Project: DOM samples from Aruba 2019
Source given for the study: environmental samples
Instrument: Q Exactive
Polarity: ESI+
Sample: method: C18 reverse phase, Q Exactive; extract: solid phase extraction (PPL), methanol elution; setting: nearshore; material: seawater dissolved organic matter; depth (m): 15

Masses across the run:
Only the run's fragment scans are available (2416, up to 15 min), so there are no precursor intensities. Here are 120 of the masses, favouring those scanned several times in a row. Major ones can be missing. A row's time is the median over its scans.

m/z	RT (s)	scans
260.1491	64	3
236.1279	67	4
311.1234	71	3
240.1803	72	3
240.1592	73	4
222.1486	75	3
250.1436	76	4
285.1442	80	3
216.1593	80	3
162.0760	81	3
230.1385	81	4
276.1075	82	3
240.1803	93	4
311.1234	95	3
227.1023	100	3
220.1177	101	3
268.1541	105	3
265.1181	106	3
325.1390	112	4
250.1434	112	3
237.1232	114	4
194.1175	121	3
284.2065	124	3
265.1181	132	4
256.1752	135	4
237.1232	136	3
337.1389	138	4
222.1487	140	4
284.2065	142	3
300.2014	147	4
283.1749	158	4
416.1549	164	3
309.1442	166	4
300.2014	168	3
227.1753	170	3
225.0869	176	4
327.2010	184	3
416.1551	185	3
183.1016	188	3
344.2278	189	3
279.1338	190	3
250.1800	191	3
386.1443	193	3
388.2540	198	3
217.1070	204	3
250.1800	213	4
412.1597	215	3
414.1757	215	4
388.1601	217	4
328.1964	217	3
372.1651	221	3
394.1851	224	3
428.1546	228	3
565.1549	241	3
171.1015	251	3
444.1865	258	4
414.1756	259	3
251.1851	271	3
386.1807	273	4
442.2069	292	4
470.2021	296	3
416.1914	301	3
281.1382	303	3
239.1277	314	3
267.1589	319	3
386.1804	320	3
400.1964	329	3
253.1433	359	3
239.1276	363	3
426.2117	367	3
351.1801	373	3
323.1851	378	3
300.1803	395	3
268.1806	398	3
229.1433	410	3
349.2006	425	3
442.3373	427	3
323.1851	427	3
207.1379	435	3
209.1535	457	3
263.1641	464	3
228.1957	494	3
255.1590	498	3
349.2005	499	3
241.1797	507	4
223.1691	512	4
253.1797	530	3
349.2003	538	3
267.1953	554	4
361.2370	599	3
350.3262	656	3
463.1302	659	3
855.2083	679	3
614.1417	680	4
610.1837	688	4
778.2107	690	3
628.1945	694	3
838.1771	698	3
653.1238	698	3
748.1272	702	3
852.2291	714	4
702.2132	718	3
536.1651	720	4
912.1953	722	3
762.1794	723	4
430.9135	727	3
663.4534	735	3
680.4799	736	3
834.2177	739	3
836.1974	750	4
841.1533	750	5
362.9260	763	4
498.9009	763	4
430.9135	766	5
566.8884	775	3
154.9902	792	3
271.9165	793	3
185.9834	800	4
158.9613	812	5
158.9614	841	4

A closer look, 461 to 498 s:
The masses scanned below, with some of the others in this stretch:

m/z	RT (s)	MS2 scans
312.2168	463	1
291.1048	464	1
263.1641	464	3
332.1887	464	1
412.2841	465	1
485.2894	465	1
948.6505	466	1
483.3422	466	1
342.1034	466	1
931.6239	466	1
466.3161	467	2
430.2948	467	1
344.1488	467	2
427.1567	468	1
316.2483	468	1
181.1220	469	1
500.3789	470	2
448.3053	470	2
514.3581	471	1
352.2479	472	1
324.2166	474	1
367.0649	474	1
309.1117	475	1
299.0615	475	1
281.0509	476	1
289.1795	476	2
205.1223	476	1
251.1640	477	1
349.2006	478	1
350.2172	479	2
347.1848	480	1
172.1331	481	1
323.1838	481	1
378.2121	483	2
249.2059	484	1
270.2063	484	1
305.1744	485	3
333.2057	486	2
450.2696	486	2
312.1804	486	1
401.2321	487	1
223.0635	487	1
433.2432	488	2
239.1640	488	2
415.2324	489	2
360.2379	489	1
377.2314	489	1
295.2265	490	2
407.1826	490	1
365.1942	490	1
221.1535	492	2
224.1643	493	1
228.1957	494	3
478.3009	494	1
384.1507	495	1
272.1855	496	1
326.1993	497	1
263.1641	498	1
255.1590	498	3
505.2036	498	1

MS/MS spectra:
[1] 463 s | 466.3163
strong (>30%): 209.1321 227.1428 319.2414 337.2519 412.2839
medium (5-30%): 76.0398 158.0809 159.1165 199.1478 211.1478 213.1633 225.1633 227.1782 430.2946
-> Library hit: glycocholic acid; C26H43NO6; [M+H]+; CC(CCC(=O)NCC(=O)O)C1CCC2C3C(O)CC4CC(O)CCC4(C)C3CC(O)C12C.
Peaks: 76.0398: C2H6NO2+; 158.0809: C7H12NO3+ (*C(C)CCC(=O)NCC(=O)O); 159.1165: C12H15+; 199.1478: C15H19+; 209.1321: C16H17+; 211.1478: C16H19+; 213.1633: C16H21+; 225.1633: C17H21+; 227.1428: C16H19O+; 412.2839: C23H40O6+•

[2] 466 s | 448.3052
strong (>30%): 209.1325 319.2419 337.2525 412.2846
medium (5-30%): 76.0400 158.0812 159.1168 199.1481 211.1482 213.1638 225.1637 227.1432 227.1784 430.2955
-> Comes out with scan 1, and the two masses fit one molecule, C26H43NO6, as [M+H]+ there and [M+H-H2O]+ here. The ion is then C26H42NO5+.
Peaks: 76.0400: C2H6NO2+; 158.0812: C7H12NO3+; 159.1168: C12H15+; 199.1481: C15H19+; 209.1325: C16H17+; 211.1482: C16H19+; 213.1638: C16H21+; 225.1637: C17H21+; 227.1432: C16H19O+; 319.2419: C24H31+; 337.2525: C24H33O+; 412.2846: C26H38NO3+ (loss of 2 H2O); 430.2955: C26H40NO4+ (loss of H2O)

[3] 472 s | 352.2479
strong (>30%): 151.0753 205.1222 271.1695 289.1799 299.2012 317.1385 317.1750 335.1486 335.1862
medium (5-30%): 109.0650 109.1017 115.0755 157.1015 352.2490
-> Likely formula C20H30O4 ([M+NH4]+, ion C20H34NO4+). (p = 0.86).
Peaks: 109.0650: C7H9O+; 109.1017: C8H13+; 115.0755: C6H11O2+; 151.0753: C9H11O2+; 157.1015: C12H13+; 205.1222: C13H17O2+; 271.1695: C18H23O2+; 289.1799: C18H25O3+; 299.2012: C20H27O2+ (loss of 2 H2O + NH3); 352.2490: C20H34NO4+ (precursor)

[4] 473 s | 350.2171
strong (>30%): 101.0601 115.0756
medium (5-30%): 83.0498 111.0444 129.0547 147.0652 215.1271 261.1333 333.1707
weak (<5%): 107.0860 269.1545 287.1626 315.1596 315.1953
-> Likely formula C16H28O7 ([M+NH4]+, ion C16H32NO7+). (p = 0.78).
Peaks: 83.0498: C5H7O+; 101.0601: C5H9O2+; 111.0444: C6H7O2+; 115.0756: C6H11O2+; 129.0547: C6H9O3+; 147.0652: C6H11O4+; 261.1333: C12H21O6+ (loss of C4H11NO)

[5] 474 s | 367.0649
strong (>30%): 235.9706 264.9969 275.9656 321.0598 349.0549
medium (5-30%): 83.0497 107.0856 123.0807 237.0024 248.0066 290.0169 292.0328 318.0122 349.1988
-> Likely formula C16H19BrN2O3 ([M+H]+, ion C16H20BrN2O3+). (p = 0.79).
Structure candidates for C16H19BrN2O3 [M+H]+, most likely first: CCC(C)C(NC(=O)Cn1ccc2c(Br)cccc21)C(=O)O: 0.18; N-[(5-bromo-1H-indol-1-yl)acetyl]isoleucine, CCC(C)C(NC(=O)Cn1ccc2cc(Br)ccc21)C(=O)O: 0.13; CC(C)CC(NC(=O)Cn1ccc2cc(Br)ccc21)C(=O)O: 0.08; CC(C)CC(NC(=O)Cn1ccc2c(Br)cccc21)C(=O)O: 0.05; CC(C)C(NC(=O)CCn1ccc2c(Br)cccc21)C(=O)O: 0.04; not listed: 0.52
Peaks: 83.0497: C5H7O+; 107.0856: C8H11+; 123.0807: C8H11O+; 235.9706: C10H7BrNO+; 237.0024: C10H10BrN2+; 248.0066: C12H11BrN+; 264.9969: C11H10BrN2O+; 292.0328: C14H15BrNO+ (loss of C2H5NO2); 318.0122: C15H13BrNO2+; 321.0598: C15H18BrN2O+ (loss of CH2O2); 349.0549: C16H18BrN2O2+ (loss of H2O)

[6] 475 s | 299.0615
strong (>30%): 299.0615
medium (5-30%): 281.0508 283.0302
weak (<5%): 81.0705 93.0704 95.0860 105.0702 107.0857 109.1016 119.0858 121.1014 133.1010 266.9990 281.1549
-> Precursor loses H2O to 281.0508. Small ions: 95.0860 C7H11+, 93.0704 C7H9+.

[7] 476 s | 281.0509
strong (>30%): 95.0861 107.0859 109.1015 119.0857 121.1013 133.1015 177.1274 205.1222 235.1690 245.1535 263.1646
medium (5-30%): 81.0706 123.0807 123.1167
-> Unknown.

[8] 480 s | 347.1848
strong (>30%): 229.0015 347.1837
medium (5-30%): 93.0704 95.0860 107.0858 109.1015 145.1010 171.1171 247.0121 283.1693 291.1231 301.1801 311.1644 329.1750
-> Precursor loses H2O to 329.1750, 2 H2O to 311.1644, CH2O2 to 301.1801, C4H8 to 291.1231. Small ions: 171.1171 C13H15+, 145.1010 C11H13+, 109.1015 C8H13+, 107.0858 C8H11+, 95.0860 C7H11+, 93.0704 C7H9+.

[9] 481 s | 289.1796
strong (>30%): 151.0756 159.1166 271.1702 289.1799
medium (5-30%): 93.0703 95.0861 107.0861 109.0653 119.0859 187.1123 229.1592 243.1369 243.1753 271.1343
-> Ion formula C18H25O3+; adduct and structure open. (p = 1.00).
Peaks: 93.0703: C7H9+; 95.0861: C7H11+; 107.0861: C8H11+; 109.0653: C7H9O+; 119.0859: C9H11+; 151.0756: C9H11O2+; 159.1166: C12H15+; 187.1123: C13H15O+; 229.1592: C16H21O+ (loss of C2H4O2); 243.1753: C17H23O+ (loss of CH2O2); 271.1702: C18H23O2+ (loss of H2O); 289.1799: C18H25O3+ (precursor)

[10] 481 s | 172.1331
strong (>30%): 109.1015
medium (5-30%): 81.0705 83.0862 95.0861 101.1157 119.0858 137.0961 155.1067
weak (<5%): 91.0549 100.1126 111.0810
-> Ion formula C9H18NO2+; adduct and structure open. (p = 1.00).
Peaks: 81.0705: C6H9+ (loss of C3H9NO2); 83.0862: C6H11+ (loss of C3H7NO2); 95.0861: C7H11+ (loss of C2H7NO2); 109.1015: C8H13+ (loss of CH5NO2); 111.0810: C7H11O+ (loss of C2H7NO); 119.0858: C9H11+ (loss of 2 H2O + NH3); 137.0961: C9H13O+ (loss of H2O + NH3); 155.1067: C9H15O2+ (loss of NH3)

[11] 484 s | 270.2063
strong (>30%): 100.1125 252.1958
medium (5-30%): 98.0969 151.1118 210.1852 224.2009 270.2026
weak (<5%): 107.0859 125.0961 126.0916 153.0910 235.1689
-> Likely formula C15H27NO3 ([M+H]+, ion C15H28NO3+). (p = 0.86).
Structure candidates for C15H27NO3 [M+H]+, most likely first: O=C(O)CCCCCCCC(=O)N1CCCCCC1 (in silico): 0.12; not listed: 0.88
Peaks: 98.0969: C6H12N+; 100.1125: C6H14N+; 107.0859: C8H11+; 151.1118: C10H15O+; 153.0910: C9H13O2+; 210.1852: C13H24NO+ (loss of C2H4O2); 224.2009: C14H26NO+ (loss of CH2O2); 252.1958: C15H26NO2+ (loss of H2O)

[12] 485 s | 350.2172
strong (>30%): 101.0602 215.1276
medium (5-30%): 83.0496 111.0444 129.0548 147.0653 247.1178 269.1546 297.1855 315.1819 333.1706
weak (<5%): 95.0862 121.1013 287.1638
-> Likely formula C16H28O7 ([M+NH4]+, ion C16H32NO7+). (p = 0.93).
Peaks: 83.0496: C5H7O+; 95.0862: C7H11+; 101.0602: C5H9O2+; 111.0444: C6H7O2+; 121.1013: C9H13+; 129.0548: C6H9O3+; 147.0653: C6H11O4+; 215.1276: C11H19O4+; 247.1178: C11H19O6+

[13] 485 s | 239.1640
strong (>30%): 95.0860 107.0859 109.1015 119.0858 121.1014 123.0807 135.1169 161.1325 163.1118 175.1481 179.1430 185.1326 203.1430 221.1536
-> Ion formula C14H23O3+; adduct and structure open. (p = 1.00).
Peaks: 95.0860: C7H11+; 107.0859: C8H11+; 109.1015: C8H13+; 119.0858: C9H11+; 121.1014: C9H13+; 123.0807: C8H11O+; 135.1169: C10H15+; 161.1325: C12H17+ (loss of C2H6O3); 163.1118: C11H15O+ (loss of C3H8O2); 175.1481: C13H19+ (loss of CH2O2 + H2O); 179.1430: C12H19O+ (loss of C2H4O2); 185.1326: C14H17+ (loss of 3 H2O); 203.1430: C14H19O+ (loss of 2 H2O); 221.1536: C14H21O2+ (loss of H2O)

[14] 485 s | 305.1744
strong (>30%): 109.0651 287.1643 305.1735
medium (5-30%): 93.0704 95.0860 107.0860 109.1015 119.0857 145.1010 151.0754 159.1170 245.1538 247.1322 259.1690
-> Ion formula C18H25O4+; adduct and structure open. (p = 1.00).
Peaks: 93.0704: C7H9+; 95.0860: C7H11+; 107.0860: C8H11+; 109.0651: C7H9O+; 109.1015: C8H13+; 119.0857: C9H11+; 145.1010: C11H13+; 151.0754: C9H11O2+; 159.1170: C12H15+; 245.1538: C16H21O2+ (loss of C2H4O2); 259.1690: C17H23O2+ (loss of CH2O2); 287.1643: C18H23O3+ (loss of H2O); 305.1735: C18H25O4+ (precursor)

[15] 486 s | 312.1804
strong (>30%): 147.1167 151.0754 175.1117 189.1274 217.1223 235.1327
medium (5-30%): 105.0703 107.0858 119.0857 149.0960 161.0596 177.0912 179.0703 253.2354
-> Ion formula C16H26NO5+; adduct and structure open. (p = 1.00).
Peaks: 105.0703: C8H9+; 107.0858: C8H11+; 119.0857: C9H11+; 147.1167: C11H15+; 149.0960: C10H13O+; 151.0754: C9H11O2+; 161.0596: C10H9O2+; 175.1117: C12H15O+; 177.0912: C11H13O2+; 179.0703: C10H11O3+; 189.1274: C13H17O+; 217.1223: C14H17O2+; 235.1327: C14H19O3+ (loss of C2H7NO2)

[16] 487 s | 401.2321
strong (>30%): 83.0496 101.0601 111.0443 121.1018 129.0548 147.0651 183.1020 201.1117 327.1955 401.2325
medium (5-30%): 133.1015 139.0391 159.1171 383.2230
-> Likely formula C24H32O5 ([M+H]+, ion C24H33O5+). (p = 0.72).
Peaks: 83.0496: C5H7O+; 101.0601: C5H9O2+; 111.0443: C6H7O2+; 121.1018: C9H13+; 129.0548: C6H9O3+; 133.1015: C10H13+; 139.0391: C7H7O3+; 147.0651: C6H11O4+; 159.1171: C12H15+; 183.1020: C10H15O3+; 201.1117: C10H17O4+; 327.1955: C21H27O3+ (loss of C3H6O2); 383.2230: C24H31O4+ (loss of H2O); 401.2325: C24H33O5+ (precursor)

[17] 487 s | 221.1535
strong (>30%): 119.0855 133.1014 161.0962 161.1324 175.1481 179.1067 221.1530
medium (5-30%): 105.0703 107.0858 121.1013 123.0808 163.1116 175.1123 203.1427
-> Ion formula C14H21O2+; adduct and structure open. (p = 1.00).
Peaks: 105.0703: C8H9+; 107.0858: C8H11+; 119.0855: C9H11+; 121.1013: C9H13+; 123.0808: C8H11O+ (loss of C6H10O); 133.1014: C10H13+ (loss of C4H8O2); 161.0962: C11H13O+ (loss of C3H8O); 161.1324: C12H17+ (loss of C2H4O2); 163.1116: C11H15O+ (loss of C3H6O); 175.1123: C12H15O+ (loss of C2H6O); 175.1481: C13H19+ (loss of CH2O2); 179.1067: C11H15O2+ (loss of C3H6); 203.1427: C14H19O+ (loss of H2O); 221.1530: C14H21O2+ (precursor)

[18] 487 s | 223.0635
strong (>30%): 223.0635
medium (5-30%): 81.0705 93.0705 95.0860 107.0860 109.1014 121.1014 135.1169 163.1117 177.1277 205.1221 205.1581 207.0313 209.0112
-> Small ions: 107.0860 C8H11+, 95.0860 C7H11+, 93.0705 C7H9+, 81.0705 C6H9+.

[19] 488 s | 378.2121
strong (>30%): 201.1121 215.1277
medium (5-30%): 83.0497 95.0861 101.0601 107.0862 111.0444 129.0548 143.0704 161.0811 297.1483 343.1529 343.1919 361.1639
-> Likely formula C17H28O8 ([M+NH4]+, ion C17H32NO8+). (p = 0.98).
Peaks: 83.0497: C5H7O+; 95.0861: C7H11+; 101.0601: C5H9O2+; 107.0862: C8H11+; 111.0444: C6H7O2+; 129.0548: C6H9O3+; 143.0704: C7H11O3+; 161.0811: C7H13O4+; 201.1121: C10H17O4+; 215.1277: C11H19O4+

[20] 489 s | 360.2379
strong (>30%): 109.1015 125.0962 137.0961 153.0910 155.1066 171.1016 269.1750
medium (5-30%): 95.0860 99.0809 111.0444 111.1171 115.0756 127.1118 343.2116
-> Ion formula C18H34NO6+; adduct and structure open. (p = 1.00).
Peaks: 95.0860: C7H11+; 99.0809: C6H11O+; 109.1015: C8H13+; 111.0444: C6H7O2+; 111.1171: C8H15+; 115.0756: C6H11O2+; 125.0962: C8H13O+; 127.1118: C8H15O+; 137.0961: C9H13O+; 153.0910: C9H13O2+; 155.1066: C9H15O2+; 171.1016: C9H15O3+; 269.1750: C15H25O4+ (loss of C3H9NO2); 343.2116: C18H31O6+ (loss of NH3)

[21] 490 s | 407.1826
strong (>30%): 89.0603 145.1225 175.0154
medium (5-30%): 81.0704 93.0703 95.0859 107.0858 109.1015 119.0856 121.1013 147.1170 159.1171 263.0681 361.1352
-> Small ions: 159.1171 C12H15+, 147.1170 C11H15+, 145.1225 C8H17O2+, 121.1013 C9H13+, 119.0856 C9H11+, 109.1015 C8H13+, 107.0858 C8H11+, 95.0859 C7H11+, 93.0703 C7H9+, 89.0603 C4H9O2+, 81.0704 C6H9+. Candidate ion formulas, none certain: C18H32O8P+, score 0.45; C23H28NaO5+, score 0.16.

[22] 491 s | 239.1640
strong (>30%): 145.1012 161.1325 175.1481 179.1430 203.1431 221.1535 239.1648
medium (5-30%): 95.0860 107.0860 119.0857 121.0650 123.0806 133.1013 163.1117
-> Ion formula C14H23O3+; adduct and structure open. (p = 1.00).
Peaks: 95.0860: C7H11+; 107.0860: C8H11+; 119.0857: C9H11+; 121.0650: C8H9O+; 123.0806: C8H11O+; 133.1013: C10H13+; 145.1012: C11H13+; 161.1325: C12H17+ (loss of C2H6O3); 163.1117: C11H15O+ (loss of C3H8O2); 175.1481: C13H19+ (loss of CH2O2 + H2O); 179.1430: C12H19O+ (loss of C2H4O2); 203.1431: C14H19O+ (loss of 2 H2O); 221.1535: C14H21O2+ (loss of H2O); 239.1648: C14H23O3+ (precursor)

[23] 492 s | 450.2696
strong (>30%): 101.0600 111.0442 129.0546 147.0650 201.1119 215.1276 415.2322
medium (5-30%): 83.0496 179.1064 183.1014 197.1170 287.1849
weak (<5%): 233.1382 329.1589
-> Likely formula C21H36O9 ([M+NH4]+, ion C21H40NO9+). (p = 0.98).
Peaks: 83.0496: C5H7O+; 101.0600: C5H9O2+; 111.0442: C6H7O2+; 129.0546: C6H9O3+; 147.0650: C6H11O4+; 179.1064: C11H15O2+; 183.1014: C10H15O3+; 197.1170: C11H17O3+; 201.1119: C10H17O4+; 215.1276: C11H19O4+; 287.1849: C15H27O5+; 415.2322: C21H35O8+ (loss of H2O + NH3)

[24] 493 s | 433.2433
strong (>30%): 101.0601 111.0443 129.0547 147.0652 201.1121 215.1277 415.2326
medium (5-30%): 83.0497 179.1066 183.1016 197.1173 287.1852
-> Appears at about the same time as scan 23, and the two masses fit one molecule, C21H36O9, as [M+NH4]+ there and [M+H]+ here. The ion is then C21H37O9+.
Peaks: 83.0497: C5H7O+; 101.0601: C5H9O2+; 111.0443: C6H7O2+; 129.0547: C6H9O3+; 147.0652: C6H11O4+; 179.1066: C11H15O2+; 183.1016: C10H15O3+; 197.1173: C11H17O3+; 201.1121: C10H17O4+; 215.1277: C11H19O4+; 287.1852: C15H27O5+; 415.2326: C21H35O8+ (loss of H2O)

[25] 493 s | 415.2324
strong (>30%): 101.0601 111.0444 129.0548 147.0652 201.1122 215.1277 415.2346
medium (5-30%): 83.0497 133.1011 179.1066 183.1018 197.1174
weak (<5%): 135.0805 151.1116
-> Comes out with scan 23, and together they fit one molecule, C21H36O9, as [M+NH4]+ there and [M+H-H2O]+ here. That would make the ion C21H35O8+.
Peaks: 83.0497: C5H7O+; 101.0601: C5H9O2+; 111.0444: C6H7O2+; 129.0548: C6H9O3+; 133.1011: C10H13+; 135.0805: C9H11O+; 147.0652: C6H11O4+; 151.1116: C10H15O+; 179.1066: C11H15O2+; 183.1018: C10H15O3+; 197.1174: C11H17O3+; 201.1122: C10H17O4+; 215.1277: C11H19O4+; 415.2346: C21H35O8+ (precursor)

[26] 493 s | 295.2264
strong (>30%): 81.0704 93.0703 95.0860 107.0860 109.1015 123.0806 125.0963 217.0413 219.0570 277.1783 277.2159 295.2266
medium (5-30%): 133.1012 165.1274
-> Ion formula C18H31O3+; adduct and structure open. (p = 1.00).
Peaks: 81.0704: C6H9+; 93.0703: C7H9+; 95.0860: C7H11+; 107.0860: C8H11+; 109.1015: C8H13+; 123.0806: C8H11O+; 125.0963: C8H13O+; 133.1012: C10H13+; 165.1274: C11H17O+; 277.2159: C18H29O2+ (loss of H2O); 295.2266: C18H31O3+ (precursor)

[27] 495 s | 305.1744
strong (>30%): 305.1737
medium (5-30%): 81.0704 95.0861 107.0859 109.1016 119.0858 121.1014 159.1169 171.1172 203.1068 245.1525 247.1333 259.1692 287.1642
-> Ion formula C18H25O4+; adduct and structure open. (p = 1.00).
Peaks: 81.0704: C6H9+; 95.0861: C7H11+; 107.0859: C8H11+; 109.1016: C8H13+; 119.0858: C9H11+; 121.1014: C9H13+; 159.1169: C12H15+; 171.1172: C13H15+; 203.1068: C13H15O2+; 247.1333: C15H19O3+ (loss of C3H6O); 259.1692: C17H23O2+ (loss of CH2O2); 287.1642: C18H23O3+ (loss of H2O); 305.1737: C18H25O4+ (precursor)

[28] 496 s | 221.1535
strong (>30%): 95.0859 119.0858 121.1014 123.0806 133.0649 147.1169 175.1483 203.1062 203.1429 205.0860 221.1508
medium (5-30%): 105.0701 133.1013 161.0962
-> Ion formula C14H21O2+; adduct and structure open. (p = 1.00).
Peaks: 95.0859: C7H11+; 105.0701: C8H9+; 119.0858: C9H11+; 121.1014: C9H13+; 123.0806: C8H11O+ (loss of C6H10O); 133.0649: C9H9O+ (loss of C5H12O); 133.1013: C10H13+ (loss of C4H8O2); 147.1169: C11H15+ (loss of C3H6O2); 161.0962: C11H13O+ (loss of C3H8O); 175.1483: C13H19+ (loss of CH2O2); 203.1429: C14H19O+ (loss of H2O)

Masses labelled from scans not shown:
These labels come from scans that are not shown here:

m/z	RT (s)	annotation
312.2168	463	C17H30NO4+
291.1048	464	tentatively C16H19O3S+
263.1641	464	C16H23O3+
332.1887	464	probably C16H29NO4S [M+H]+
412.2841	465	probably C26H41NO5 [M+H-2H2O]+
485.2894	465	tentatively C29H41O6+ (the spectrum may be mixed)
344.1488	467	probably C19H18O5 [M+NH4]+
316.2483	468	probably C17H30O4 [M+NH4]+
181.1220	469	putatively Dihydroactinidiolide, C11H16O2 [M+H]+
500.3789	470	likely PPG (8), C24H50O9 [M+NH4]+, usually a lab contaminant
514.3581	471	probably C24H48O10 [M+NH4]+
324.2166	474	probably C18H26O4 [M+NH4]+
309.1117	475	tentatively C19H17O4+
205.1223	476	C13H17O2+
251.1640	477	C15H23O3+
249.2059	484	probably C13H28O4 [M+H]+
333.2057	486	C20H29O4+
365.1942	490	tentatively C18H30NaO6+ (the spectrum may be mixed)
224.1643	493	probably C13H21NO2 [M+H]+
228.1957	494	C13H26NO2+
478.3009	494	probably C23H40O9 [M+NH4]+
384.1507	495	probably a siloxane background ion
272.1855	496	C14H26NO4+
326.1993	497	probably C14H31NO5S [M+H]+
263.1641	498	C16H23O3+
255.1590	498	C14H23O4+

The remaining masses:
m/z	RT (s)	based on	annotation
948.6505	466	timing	probably [2M+NH4]+ of the molecule that gives 466.3161 (putatively glycocholic acid)
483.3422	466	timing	probably [M+NH4]+ of the molecule that gives 466.3161 (putatively glycocholic acid)
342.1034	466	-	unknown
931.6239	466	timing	probably [2M+H]+ of the molecule that gives 466.3161 (putatively glycocholic acid)
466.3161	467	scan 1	putatively glycocholic acid, C26H43NO6 [M+H]+
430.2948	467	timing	probably [M+H-2H2O]+ of the molecule that gives 466.3161 (putatively glycocholic acid)
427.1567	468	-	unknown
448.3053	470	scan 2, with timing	probably [M+H-H2O]+ of the molecule that gives 466.3161 (putatively glycocholic acid)
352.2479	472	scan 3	probably C20H30O4 [M+NH4]+
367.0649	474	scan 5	probably C16H19BrN2O3 [M+H]+
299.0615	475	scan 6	unknown
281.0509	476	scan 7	unknown
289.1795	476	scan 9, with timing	probably [M+H-H2O]+ of the molecule that gives 324.2166 (C18H26O4)
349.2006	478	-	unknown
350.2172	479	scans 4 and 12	probably C16H28O7 [M+NH4]+
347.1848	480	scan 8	unknown
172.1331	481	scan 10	C9H18NO2+
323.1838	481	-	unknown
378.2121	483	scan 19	probably C17H28O8 [M+NH4]+
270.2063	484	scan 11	probably C15H27NO3 [M+H]+
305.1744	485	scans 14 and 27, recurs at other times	C18H25O4+ (perhaps background, or a peak's tail)
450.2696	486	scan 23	probably C21H36O9 [M+NH4]+
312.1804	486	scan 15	C16H26NO5+
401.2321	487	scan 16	probably C24H32O5 [M+H]+
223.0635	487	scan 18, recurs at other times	unknown (perhaps background, or a peak's tail)
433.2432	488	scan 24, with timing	probably [M+H]+ of the molecule that gives 450.2696 (C21H36O9)
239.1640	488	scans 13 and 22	C14H23O3+
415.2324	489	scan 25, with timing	probably [M+H-H2O]+ of the molecule that gives 450.2696 (C21H36O9)
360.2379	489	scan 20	C18H34NO6+
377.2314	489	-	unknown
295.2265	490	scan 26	C18H31O3+
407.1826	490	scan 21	unknown
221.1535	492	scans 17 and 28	C14H21O2+
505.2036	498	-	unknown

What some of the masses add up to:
- At 467 s, 6 masses probably come from one molecule, putatively glycocholic acid (C26H43NO6): 466.3161 [M+H]+, 483.3422 [M+NH4]+, 448.3053 [M+H-H2O]+, 430.2948 [M+H-2H2O]+, 931.6239 [2M+H]+ and 948.6505 [2M+NH4]+.
- At 474 s, 2 masses probably come from one molecule, C18H26O4: 324.2166 [M+NH4]+ and 289.1795 [M+H-H2O]+.
- At 486 s, 3 masses probably come from one molecule, C21H36O9: 450.2696 [M+NH4]+, 433.2432 [M+H]+ and 415.2324 [M+H-H2O]+.